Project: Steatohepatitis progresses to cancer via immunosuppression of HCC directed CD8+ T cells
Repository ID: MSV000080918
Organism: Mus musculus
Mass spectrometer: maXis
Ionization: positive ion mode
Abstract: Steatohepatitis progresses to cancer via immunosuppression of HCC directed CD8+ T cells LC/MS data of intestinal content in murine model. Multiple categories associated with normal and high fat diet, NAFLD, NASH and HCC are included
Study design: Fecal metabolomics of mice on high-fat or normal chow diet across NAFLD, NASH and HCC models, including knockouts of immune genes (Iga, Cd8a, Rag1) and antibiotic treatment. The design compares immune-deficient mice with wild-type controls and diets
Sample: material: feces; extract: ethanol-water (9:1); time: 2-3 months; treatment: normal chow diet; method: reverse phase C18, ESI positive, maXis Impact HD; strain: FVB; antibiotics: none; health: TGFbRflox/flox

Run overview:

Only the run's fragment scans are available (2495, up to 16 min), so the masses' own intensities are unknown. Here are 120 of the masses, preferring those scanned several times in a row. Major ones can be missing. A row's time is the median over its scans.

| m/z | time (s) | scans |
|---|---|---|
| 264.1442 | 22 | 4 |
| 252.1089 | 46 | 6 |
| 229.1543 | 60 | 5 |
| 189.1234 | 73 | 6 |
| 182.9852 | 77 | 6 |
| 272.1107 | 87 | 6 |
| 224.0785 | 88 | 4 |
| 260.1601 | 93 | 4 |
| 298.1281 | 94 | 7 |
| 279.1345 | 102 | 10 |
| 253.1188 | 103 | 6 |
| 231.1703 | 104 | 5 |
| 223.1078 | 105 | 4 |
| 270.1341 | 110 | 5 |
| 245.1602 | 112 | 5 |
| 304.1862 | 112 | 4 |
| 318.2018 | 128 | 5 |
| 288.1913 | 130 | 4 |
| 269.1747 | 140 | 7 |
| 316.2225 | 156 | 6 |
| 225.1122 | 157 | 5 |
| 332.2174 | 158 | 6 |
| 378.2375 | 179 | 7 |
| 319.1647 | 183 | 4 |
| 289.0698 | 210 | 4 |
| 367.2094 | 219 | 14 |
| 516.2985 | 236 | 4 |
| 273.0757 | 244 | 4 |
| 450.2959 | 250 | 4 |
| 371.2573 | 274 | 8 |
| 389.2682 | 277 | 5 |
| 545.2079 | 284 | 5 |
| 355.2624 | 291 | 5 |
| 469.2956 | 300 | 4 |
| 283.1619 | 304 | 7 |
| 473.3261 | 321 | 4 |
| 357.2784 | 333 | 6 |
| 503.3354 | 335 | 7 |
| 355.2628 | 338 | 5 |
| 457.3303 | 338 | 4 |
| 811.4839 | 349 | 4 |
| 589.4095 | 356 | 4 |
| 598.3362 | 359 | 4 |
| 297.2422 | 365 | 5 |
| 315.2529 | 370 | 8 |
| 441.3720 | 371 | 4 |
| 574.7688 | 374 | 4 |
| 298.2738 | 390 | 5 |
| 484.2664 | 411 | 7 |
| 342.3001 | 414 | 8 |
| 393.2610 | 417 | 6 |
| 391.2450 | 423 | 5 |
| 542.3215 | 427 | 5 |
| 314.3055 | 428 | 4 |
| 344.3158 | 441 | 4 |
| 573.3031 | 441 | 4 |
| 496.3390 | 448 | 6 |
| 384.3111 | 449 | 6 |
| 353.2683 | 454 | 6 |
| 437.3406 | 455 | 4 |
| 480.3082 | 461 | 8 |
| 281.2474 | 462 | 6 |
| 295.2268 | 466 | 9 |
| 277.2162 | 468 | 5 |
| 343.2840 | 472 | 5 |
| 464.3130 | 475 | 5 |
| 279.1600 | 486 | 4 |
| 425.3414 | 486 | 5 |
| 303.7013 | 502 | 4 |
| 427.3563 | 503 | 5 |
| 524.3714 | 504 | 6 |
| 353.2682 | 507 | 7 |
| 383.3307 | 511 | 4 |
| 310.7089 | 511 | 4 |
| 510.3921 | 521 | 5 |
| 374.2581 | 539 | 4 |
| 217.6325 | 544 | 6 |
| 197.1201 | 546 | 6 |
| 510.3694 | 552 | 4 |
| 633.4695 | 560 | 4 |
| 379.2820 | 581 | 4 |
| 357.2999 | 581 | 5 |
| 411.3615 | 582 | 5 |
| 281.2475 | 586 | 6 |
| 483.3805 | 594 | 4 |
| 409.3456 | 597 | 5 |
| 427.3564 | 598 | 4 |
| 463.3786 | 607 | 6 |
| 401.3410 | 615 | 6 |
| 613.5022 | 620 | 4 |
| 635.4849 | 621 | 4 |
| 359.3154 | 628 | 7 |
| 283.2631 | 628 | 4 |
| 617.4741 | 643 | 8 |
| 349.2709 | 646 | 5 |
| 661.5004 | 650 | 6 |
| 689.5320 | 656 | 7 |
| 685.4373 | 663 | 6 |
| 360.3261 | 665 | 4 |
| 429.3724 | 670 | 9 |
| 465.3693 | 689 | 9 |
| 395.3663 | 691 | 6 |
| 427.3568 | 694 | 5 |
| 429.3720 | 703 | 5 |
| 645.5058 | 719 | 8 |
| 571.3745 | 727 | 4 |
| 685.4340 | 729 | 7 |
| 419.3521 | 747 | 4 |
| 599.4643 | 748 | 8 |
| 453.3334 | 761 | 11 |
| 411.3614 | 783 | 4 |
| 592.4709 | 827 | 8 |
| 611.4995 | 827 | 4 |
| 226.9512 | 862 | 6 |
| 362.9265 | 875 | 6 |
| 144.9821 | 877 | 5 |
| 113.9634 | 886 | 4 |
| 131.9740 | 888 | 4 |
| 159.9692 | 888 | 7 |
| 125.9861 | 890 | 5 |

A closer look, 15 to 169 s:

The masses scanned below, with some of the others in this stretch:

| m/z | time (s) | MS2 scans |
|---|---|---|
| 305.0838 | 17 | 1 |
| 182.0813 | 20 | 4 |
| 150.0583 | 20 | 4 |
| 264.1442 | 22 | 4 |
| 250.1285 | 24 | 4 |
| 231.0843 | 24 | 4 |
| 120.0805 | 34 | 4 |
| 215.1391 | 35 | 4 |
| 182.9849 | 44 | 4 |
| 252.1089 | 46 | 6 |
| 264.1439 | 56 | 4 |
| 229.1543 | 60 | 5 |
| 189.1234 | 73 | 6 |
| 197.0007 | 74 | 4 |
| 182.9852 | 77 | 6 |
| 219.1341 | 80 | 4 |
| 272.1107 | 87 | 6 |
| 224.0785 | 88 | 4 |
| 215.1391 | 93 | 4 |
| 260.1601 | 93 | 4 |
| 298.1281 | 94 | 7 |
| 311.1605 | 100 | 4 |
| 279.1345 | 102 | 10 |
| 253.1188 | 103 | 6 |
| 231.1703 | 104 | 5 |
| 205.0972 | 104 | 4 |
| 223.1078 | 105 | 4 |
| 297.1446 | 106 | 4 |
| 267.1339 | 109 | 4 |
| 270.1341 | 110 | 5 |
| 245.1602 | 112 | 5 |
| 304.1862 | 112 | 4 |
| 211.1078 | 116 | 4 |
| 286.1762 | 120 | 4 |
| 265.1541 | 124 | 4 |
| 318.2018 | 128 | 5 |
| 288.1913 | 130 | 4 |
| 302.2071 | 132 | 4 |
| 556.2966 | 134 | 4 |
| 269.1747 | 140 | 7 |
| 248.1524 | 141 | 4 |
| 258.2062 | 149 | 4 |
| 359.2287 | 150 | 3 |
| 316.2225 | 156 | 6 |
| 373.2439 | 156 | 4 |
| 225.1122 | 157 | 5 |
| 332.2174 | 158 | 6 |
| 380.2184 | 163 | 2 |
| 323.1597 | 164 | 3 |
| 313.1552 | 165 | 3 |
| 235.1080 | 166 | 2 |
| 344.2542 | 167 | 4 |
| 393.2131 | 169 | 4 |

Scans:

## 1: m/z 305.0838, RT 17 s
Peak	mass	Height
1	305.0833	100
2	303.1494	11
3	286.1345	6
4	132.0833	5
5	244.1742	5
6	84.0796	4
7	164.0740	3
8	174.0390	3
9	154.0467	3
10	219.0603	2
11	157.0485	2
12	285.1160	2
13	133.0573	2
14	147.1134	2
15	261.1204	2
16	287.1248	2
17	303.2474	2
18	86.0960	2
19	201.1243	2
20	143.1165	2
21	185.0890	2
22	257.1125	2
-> Low-mass fragments fit 86.0960 C5H12N+. Possible markers: 86.0960 (leucine or isoleucine immonium).

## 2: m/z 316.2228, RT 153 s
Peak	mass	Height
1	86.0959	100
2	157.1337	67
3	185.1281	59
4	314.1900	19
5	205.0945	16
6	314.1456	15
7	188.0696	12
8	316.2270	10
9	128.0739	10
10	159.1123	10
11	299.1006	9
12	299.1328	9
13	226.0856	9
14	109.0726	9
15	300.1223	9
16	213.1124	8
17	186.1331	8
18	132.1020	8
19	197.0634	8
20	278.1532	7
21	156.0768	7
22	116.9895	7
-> Ion C15H30N3O4+, likely [M+H]+ of C15H29N3O4; structure open.
Ranked candidates for C15H29N3O4 [M+H]+: Leu-Ala-Leu, CC(C)CC(N)C(=O)NC(C)C(=O)NC(CC(C)C)C(=O)O, p=20% | Ala-Ile-Ile, CCC(C)C(NC(=O)C(NC(=O)C(C)N)C(C)CC)C(=O)O, p=7% | Ile-Ala-Ile, CCC(C)C(N)C(=O)NC(C)C(=O)NC(C(=O)O)C(C)CC, p=6% | Ala-Ile-Leu, CCC(C)C(NC(=O)C(C)N)C(=O)NC(CC(C)C)C(=O)O, p=4% | Ala-Leu-Ile, CCC(C)C(NC(=O)C(CC(C)C)NC(=O)C(C)N)C(=O)O, p=4% | something else, p=59%
Fragment ions: 213.1124 C11H17O4+ | 185.1281 C9H17N2O2+ | 159.1123 C7H15N2O2+ | 157.1337 C8H17N2O+ | 156.0768 C6H10N3O2+ | 132.1020 C6H14NO2+ | 86.0959 C5H12N+

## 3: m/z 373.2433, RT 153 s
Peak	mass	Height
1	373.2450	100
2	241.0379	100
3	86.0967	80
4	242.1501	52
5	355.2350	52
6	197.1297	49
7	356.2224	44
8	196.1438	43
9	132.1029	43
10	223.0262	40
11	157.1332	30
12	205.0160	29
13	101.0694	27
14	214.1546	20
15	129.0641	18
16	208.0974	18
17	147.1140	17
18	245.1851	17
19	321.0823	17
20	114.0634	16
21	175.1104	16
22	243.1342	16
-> Ion formula probably C17H33N4O5+. A better scan would help confirm this.

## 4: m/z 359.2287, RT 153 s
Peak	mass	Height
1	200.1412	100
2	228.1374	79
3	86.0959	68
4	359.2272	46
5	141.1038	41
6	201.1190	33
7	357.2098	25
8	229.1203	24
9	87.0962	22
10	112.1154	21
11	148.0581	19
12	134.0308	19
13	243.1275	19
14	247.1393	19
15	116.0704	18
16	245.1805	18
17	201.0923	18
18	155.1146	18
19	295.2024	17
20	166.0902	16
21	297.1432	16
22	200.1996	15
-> Ion formula probably C16H31N4O5+.

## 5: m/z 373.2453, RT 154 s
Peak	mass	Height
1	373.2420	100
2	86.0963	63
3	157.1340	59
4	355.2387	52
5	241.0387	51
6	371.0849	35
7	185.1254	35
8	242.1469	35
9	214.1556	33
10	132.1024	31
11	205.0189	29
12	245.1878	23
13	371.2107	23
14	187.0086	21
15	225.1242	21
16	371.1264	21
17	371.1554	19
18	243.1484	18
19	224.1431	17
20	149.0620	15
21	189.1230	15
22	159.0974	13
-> Ion formula probably C17H33N4O5+. A better scan would help confirm this.

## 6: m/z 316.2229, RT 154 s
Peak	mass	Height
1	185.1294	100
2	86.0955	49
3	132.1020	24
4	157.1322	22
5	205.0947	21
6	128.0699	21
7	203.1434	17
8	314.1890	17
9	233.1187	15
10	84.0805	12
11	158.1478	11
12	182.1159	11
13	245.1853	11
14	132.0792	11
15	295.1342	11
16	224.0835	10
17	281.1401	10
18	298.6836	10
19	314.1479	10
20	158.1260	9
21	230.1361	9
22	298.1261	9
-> Ion formula probably C15H30N3O4+. A better scan would help confirm this.

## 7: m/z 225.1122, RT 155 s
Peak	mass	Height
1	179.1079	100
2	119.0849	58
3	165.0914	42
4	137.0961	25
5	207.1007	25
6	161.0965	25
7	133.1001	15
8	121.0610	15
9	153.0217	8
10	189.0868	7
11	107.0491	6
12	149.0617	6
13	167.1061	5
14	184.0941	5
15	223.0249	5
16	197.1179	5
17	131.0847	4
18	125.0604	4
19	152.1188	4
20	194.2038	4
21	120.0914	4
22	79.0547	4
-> The ion is C12H17O4+. A better scan would help confirm this.
Fragment ions: 207.1007 C12H15O3+ (H2O lost) | 167.1061 C10H15O2+ (C2H2O2 lost) | 165.0914 C10H13O2+ (C2H4O2 lost) | 161.0965 C11H13O+ (CH2O2 + H2O lost) | 137.0961 C9H13O+ (C3H4O3 lost) | 133.1001 C10H13+ (C2H4O4 lost) | 131.0847 C10H11+ (C2H6O4 lost) | 119.0849 C9H11+ | 107.0491 C7H7O+

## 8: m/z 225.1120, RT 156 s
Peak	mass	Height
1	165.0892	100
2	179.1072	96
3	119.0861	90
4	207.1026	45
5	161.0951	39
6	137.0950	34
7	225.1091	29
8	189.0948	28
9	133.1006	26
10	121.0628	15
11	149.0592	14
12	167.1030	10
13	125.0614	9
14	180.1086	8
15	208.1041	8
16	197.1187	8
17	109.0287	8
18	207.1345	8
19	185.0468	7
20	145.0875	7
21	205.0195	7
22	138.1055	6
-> The ion is C12H17O4+. A better scan would help confirm this.

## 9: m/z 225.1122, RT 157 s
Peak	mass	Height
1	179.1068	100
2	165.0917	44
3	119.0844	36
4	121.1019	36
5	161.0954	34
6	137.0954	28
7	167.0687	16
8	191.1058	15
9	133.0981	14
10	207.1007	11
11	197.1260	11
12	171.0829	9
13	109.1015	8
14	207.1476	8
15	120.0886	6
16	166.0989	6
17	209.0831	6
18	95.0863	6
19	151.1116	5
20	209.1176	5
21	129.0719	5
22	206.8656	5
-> The ion is C12H17O4+. A better scan would help confirm this.
Fragment ions: 207.1007 C12H15O3+ (H2O lost) | 179.1068 C11H15O2+ (CH2O2 lost) | 161.0954 C11H13O+ (CH2O2 + H2O lost) | 151.1116 C10H15O+ (C2H2O3 lost) | 137.0954 C9H13O+ (C3H4O3 lost) | 119.0844 C9H11+ | 109.1015 C8H13+ | 95.0863 C7H11+

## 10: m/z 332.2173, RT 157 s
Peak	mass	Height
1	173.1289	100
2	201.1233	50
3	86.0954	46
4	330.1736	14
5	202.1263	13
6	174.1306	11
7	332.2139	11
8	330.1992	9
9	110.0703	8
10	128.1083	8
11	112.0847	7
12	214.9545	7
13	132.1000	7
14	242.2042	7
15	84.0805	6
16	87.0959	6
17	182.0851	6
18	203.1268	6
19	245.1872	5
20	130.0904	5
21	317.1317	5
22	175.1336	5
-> Ion C15H30N3O5+, likely [M+H]+ of C15H29N3O5; structure open. A better scan would help confirm this.
Fragment ions: 332.2139 C15H30N3O5+ (precursor) | 201.1233 C9H17N2O3+ | 173.1289 C8H17N2O2+ | 110.0703 C5H8N3+ | 86.0954 C5H12N+ | 84.0805 C5H10N+

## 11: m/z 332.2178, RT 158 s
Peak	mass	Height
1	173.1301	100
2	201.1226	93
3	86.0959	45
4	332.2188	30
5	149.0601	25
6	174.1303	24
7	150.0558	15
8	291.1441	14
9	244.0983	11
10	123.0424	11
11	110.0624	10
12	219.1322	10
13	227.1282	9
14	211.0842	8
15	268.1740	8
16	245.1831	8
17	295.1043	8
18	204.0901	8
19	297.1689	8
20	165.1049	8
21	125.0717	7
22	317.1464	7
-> Ion formula probably C15H30N3O5+.
Ranked candidates for C15H29N3O5 [M+H]+: Ser-Leu-Leu, CC(C)CC(NC(=O)C(CC(C)C)NC(=O)C(N)CO)C(=O)O, p=14% | Ser-Ile-Ile, CCC(C)C(NC(=O)C(NC(=O)C(N)CO)C(C)CC)C(=O)O, p=11% | Ser-Ile-Leu, CCC(C)C(NC(=O)C(N)CO)C(=O)NC(CC(C)C)C(=O)O, p=9% | Ser-Leu-Ile, CCC(C)C(NC(=O)C(CC(C)C)NC(=O)C(N)CO)C(=O)O, p=7% | Thr-Val-Leu, CC(C)CC(NC(=O)C(NC(=O)C(N)C(C)O)C(C)C)C(=O)O, p=5% | something else, p=54%
Fragment ions: 332.2188 C15H30N3O5+ (precursor) | 201.1226 C9H17N2O3+ | 149.0601 C9H9O2+ | 123.0424 C5H5N3O+• | 86.0959 C5H12N+

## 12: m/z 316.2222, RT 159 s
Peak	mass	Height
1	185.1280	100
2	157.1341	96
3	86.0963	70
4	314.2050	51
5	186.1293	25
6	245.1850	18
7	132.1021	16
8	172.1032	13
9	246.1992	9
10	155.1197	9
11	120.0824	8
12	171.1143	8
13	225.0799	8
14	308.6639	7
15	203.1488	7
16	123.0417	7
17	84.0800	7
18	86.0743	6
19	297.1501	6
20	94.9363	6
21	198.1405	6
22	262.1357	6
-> Ion formula probably C15H30N3O4+. A better scan would help confirm this.
Ranked candidates for C15H29N3O4 [M+H]+: Leu-Ala-Leu, CC(C)CC(N)C(=O)NC(C)C(=O)NC(CC(C)C)C(=O)O, p=11% | Ala-Ile-Ile, CCC(C)C(NC(=O)C(NC(=O)C(C)N)C(C)CC)C(=O)O, p=3% | Ile-Ala-Ile, CCC(C)C(N)C(=O)NC(C)C(=O)NC(C(=O)O)C(C)CC, p=3% | something else, p=83%
Fragment ions: 245.1850 C12H25N2O3+ (C3H5NO lost) | 185.1280 C9H17N2O2+ | 132.1021 C6H14NO2+ | 86.0963 C5H12N+ | 84.0800 C5H10N+

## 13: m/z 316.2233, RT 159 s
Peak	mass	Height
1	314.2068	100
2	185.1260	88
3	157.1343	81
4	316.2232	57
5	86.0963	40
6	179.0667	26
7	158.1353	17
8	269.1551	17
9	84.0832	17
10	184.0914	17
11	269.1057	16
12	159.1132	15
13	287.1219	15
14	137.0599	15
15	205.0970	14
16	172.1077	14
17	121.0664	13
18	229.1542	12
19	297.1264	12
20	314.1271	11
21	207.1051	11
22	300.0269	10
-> The ion is C15H30N3O4+. A better scan would help confirm this.

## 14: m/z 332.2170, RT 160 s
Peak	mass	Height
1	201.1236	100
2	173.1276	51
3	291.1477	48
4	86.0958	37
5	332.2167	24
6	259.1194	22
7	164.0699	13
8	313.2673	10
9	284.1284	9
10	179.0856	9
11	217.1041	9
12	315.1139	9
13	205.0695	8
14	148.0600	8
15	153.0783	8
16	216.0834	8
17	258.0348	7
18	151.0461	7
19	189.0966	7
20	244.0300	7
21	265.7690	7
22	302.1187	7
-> Ion C15H30N3O5+, likely [M+H]+ of C15H29N3O5; structure open. A better scan would help confirm this.
Fragment ions: 332.2167 C15H30N3O5+ (precursor) | 201.1236 C9H17N2O3+ | 179.0856 C14H11+ | 173.1276 C8H17N2O2+ | 164.0699 C9H10NO2+ | 148.0600 C5H10NO4+ | 86.0958 C5H12N+

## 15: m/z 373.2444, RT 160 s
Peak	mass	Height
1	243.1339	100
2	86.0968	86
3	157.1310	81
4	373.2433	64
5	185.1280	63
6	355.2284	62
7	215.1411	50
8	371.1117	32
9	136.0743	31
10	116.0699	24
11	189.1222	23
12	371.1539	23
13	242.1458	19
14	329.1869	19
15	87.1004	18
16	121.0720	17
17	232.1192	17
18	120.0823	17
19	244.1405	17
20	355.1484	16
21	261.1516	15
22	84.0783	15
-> Ion formula probably C17H33N4O5+.

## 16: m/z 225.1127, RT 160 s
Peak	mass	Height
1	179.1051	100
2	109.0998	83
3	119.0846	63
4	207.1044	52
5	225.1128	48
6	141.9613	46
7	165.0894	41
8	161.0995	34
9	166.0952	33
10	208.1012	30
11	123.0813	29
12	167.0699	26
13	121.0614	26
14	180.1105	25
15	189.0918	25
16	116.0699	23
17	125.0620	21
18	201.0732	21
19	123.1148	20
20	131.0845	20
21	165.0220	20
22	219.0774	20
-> The ion is C12H17O4+. A better scan would help confirm this.

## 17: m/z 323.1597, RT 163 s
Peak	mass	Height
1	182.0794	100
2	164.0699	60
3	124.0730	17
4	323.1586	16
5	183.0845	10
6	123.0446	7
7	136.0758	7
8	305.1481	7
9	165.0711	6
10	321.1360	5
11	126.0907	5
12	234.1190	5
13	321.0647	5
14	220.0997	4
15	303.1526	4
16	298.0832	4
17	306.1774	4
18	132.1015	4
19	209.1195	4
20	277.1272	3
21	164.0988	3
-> Ion formula probably C16H23N2O5+. A better scan would help confirm this.

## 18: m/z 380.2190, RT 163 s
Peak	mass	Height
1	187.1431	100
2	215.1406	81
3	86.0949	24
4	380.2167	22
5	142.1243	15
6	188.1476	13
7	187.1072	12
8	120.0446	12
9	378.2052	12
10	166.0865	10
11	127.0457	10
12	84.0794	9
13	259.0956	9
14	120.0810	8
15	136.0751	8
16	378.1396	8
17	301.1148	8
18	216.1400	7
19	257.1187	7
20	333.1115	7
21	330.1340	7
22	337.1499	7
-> Ion C19H30N3O5+, likely [M+H]+ of C19H29N3O5; structure open. Class: Polypeptides. A better scan would help confirm this.
Fragment ions: 380.2167 C19H30N3O5+ (precursor) | 215.1406 C13H17N3+• | 187.1431 C9H19N2O2+ | 187.1072 C8H15N2O3+ | 166.0865 C9H12NO2+ | 136.0751 C8H10NO+ | 120.0810 C8H10N+ | 120.0446 C7H6NO+

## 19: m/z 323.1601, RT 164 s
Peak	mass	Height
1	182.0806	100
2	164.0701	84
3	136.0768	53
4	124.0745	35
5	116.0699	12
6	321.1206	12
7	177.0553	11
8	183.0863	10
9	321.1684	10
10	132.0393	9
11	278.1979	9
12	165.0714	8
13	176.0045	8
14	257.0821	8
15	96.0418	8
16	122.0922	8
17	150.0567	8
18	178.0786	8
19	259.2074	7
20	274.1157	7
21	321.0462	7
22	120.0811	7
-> Ion C16H23N2O5+, likely [M+H]+ of C16H22N2O5; structure open.
Fragment ions: 182.0806 C9H12NO3+ | 164.0701 C9H10NO2+ | 124.0745 C7H10NO+ | 120.0811 C8H10N+ | 116.0699 C5H10NO2+

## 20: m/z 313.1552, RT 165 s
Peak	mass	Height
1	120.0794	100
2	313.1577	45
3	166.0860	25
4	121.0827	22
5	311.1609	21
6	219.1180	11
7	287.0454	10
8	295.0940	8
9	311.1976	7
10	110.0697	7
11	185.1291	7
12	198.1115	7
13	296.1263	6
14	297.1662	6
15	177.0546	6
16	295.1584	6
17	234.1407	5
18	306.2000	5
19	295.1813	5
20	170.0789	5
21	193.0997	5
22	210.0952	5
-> The ion is C18H21N2O3+.

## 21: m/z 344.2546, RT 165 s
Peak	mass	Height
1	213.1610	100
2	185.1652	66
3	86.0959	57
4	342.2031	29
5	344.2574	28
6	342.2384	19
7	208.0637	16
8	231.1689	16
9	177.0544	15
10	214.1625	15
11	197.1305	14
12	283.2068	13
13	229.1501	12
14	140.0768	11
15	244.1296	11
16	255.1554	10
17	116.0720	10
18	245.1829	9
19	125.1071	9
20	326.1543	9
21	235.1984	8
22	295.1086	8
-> The ion is C17H34N3O4+. A better scan would help confirm this.

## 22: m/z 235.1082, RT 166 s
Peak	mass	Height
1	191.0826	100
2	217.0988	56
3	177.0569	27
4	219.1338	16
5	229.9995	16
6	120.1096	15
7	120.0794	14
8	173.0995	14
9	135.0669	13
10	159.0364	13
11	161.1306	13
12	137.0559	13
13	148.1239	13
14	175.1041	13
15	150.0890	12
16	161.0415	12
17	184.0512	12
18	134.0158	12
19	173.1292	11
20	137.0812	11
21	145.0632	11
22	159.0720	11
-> No annotation.

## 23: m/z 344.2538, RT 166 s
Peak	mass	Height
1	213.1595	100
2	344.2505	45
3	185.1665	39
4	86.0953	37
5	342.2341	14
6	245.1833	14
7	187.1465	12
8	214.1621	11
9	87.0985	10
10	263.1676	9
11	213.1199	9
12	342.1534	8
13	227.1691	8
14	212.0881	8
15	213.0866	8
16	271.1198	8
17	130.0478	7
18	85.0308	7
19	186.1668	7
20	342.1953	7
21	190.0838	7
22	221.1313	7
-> Ion C17H34N3O4+, likely [M+H]+ of C17H33N3O4; structure open. A better scan would help confirm this.
Ranked candidates for C17H33N3O4 [M+H]+: Ile-Val-Ile, CCC(C)C(N)C(=O)NC(C(=O)NC(C(=O)O)C(C)CC)C(C)C, p=15% | Leu-Val-Ile, CCC(C)C(NC(=O)C(NC(=O)C(N)CC(C)C)C(C)C)C(=O)O, p=6% | Leu-Val-Leu, CC(C)CC(N)C(=O)NC(C(=O)NC(CC(C)C)C(=O)O)C(C)C, p=4% | Val-Ile-Ile, CCC(C)C(NC(=O)C(NC(=O)C(N)C(C)C)C(C)CC)C(=O)O, p=4% | Ile-Val-Leu, CCC(C)C(N)C(=O)NC(C(=O)NC(CC(C)C)C(=O)O)C(C)C, p=4% | something else, p=67%
Fragment ions: 344.2505 C17H34N3O4+ (precursor) | 213.1595 C11H21N2O2+ | 86.0953 C5H12N+

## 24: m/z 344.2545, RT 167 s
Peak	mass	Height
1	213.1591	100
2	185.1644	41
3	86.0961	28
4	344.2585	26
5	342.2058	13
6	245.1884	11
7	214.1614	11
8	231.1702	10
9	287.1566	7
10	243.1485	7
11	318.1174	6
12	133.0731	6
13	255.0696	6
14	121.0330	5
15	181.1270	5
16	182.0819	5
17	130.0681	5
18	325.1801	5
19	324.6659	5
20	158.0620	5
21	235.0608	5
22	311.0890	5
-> Ion C17H34N3O4+, likely [M+H]+ of C17H33N3O4; structure open. A better scan would help confirm this.
Ranked candidates for C17H33N3O4 [M+H]+: Ile-Val-Ile, CCC(C)C(N)C(=O)NC(C(=O)NC(C(=O)O)C(C)CC)C(C)C, p=15% | Leu-Val-Ile, CCC(C)C(NC(=O)C(NC(=O)C(N)CC(C)C)C(C)C)C(=O)O, p=6% | Leu-Val-Leu, CC(C)CC(N)C(=O)NC(C(=O)NC(CC(C)C)C(=O)O)C(C)C, p=4% | Val-Ile-Ile, CCC(C)C(NC(=O)C(NC(=O)C(N)C(C)C)C(C)CC)C(=O)O, p=4% | Ile-Val-Leu, CCC(C)C(N)C(=O)NC(C(=O)NC(CC(C)C)C(=O)O)C(C)C, p=4% | something else, p=67%
Fragment ions: 245.1884 C15H23N3+• | 231.1702 C11H23N2O3+ | 213.1591 C11H21N2O2+ | 185.1644 C10H21N2O+ | 86.0961 C5H12N+

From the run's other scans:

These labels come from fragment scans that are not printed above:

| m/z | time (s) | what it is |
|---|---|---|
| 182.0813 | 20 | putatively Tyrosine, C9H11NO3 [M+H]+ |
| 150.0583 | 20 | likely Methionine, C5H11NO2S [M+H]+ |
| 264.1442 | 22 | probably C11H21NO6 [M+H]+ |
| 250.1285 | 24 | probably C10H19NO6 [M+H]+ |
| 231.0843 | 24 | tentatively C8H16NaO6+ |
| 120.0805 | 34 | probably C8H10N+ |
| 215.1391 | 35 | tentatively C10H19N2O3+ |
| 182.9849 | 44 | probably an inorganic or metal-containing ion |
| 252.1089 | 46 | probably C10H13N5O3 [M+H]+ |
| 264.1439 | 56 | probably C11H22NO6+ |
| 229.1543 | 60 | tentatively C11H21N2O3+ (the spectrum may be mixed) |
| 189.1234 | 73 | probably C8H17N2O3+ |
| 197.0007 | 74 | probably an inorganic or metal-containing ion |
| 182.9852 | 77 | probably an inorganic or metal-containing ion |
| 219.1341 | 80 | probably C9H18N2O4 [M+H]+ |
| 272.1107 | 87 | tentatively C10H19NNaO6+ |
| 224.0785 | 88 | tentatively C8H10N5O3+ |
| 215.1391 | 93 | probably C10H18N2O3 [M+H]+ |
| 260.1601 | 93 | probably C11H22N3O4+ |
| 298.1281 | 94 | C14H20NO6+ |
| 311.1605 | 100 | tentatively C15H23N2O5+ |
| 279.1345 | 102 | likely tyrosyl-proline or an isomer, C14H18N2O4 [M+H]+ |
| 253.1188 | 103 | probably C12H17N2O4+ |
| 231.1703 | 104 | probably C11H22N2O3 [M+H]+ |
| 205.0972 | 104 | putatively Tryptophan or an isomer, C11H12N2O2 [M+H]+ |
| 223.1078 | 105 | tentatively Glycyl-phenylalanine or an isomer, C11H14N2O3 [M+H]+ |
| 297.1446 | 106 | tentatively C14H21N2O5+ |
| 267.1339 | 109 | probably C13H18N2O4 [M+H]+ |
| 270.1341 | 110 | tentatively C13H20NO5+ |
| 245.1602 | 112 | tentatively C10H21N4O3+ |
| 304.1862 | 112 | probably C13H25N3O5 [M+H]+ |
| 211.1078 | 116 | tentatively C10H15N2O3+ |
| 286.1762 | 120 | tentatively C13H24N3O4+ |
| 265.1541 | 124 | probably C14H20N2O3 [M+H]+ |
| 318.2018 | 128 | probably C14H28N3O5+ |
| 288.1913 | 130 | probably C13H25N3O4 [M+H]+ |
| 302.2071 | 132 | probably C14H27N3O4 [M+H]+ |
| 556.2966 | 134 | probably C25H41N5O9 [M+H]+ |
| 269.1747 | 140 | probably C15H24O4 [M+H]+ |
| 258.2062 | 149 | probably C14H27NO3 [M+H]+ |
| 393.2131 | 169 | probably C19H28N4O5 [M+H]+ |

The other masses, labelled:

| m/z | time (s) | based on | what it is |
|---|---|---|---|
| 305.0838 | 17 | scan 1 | no label |
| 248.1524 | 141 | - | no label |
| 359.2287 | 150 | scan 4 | tentatively C16H31N4O5+ |
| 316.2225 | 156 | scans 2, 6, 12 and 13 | probably C15H29N3O4 [M+H]+ |
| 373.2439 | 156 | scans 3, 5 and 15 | tentatively C17H33N4O5+ |
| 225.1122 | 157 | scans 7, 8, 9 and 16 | probably C12H17O4+ |
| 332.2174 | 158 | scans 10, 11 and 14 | probably C15H29N3O5 [M+H]+ |
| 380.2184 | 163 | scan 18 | probably C19H29N3O5 [M+H]+ |
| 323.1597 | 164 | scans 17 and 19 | probably C16H22N2O5 [M+H]+ |
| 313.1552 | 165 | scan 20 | probably C18H21N2O3+ |
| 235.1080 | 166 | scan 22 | no label |
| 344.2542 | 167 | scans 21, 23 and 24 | probably C17H33N3O4 [M+H]+ |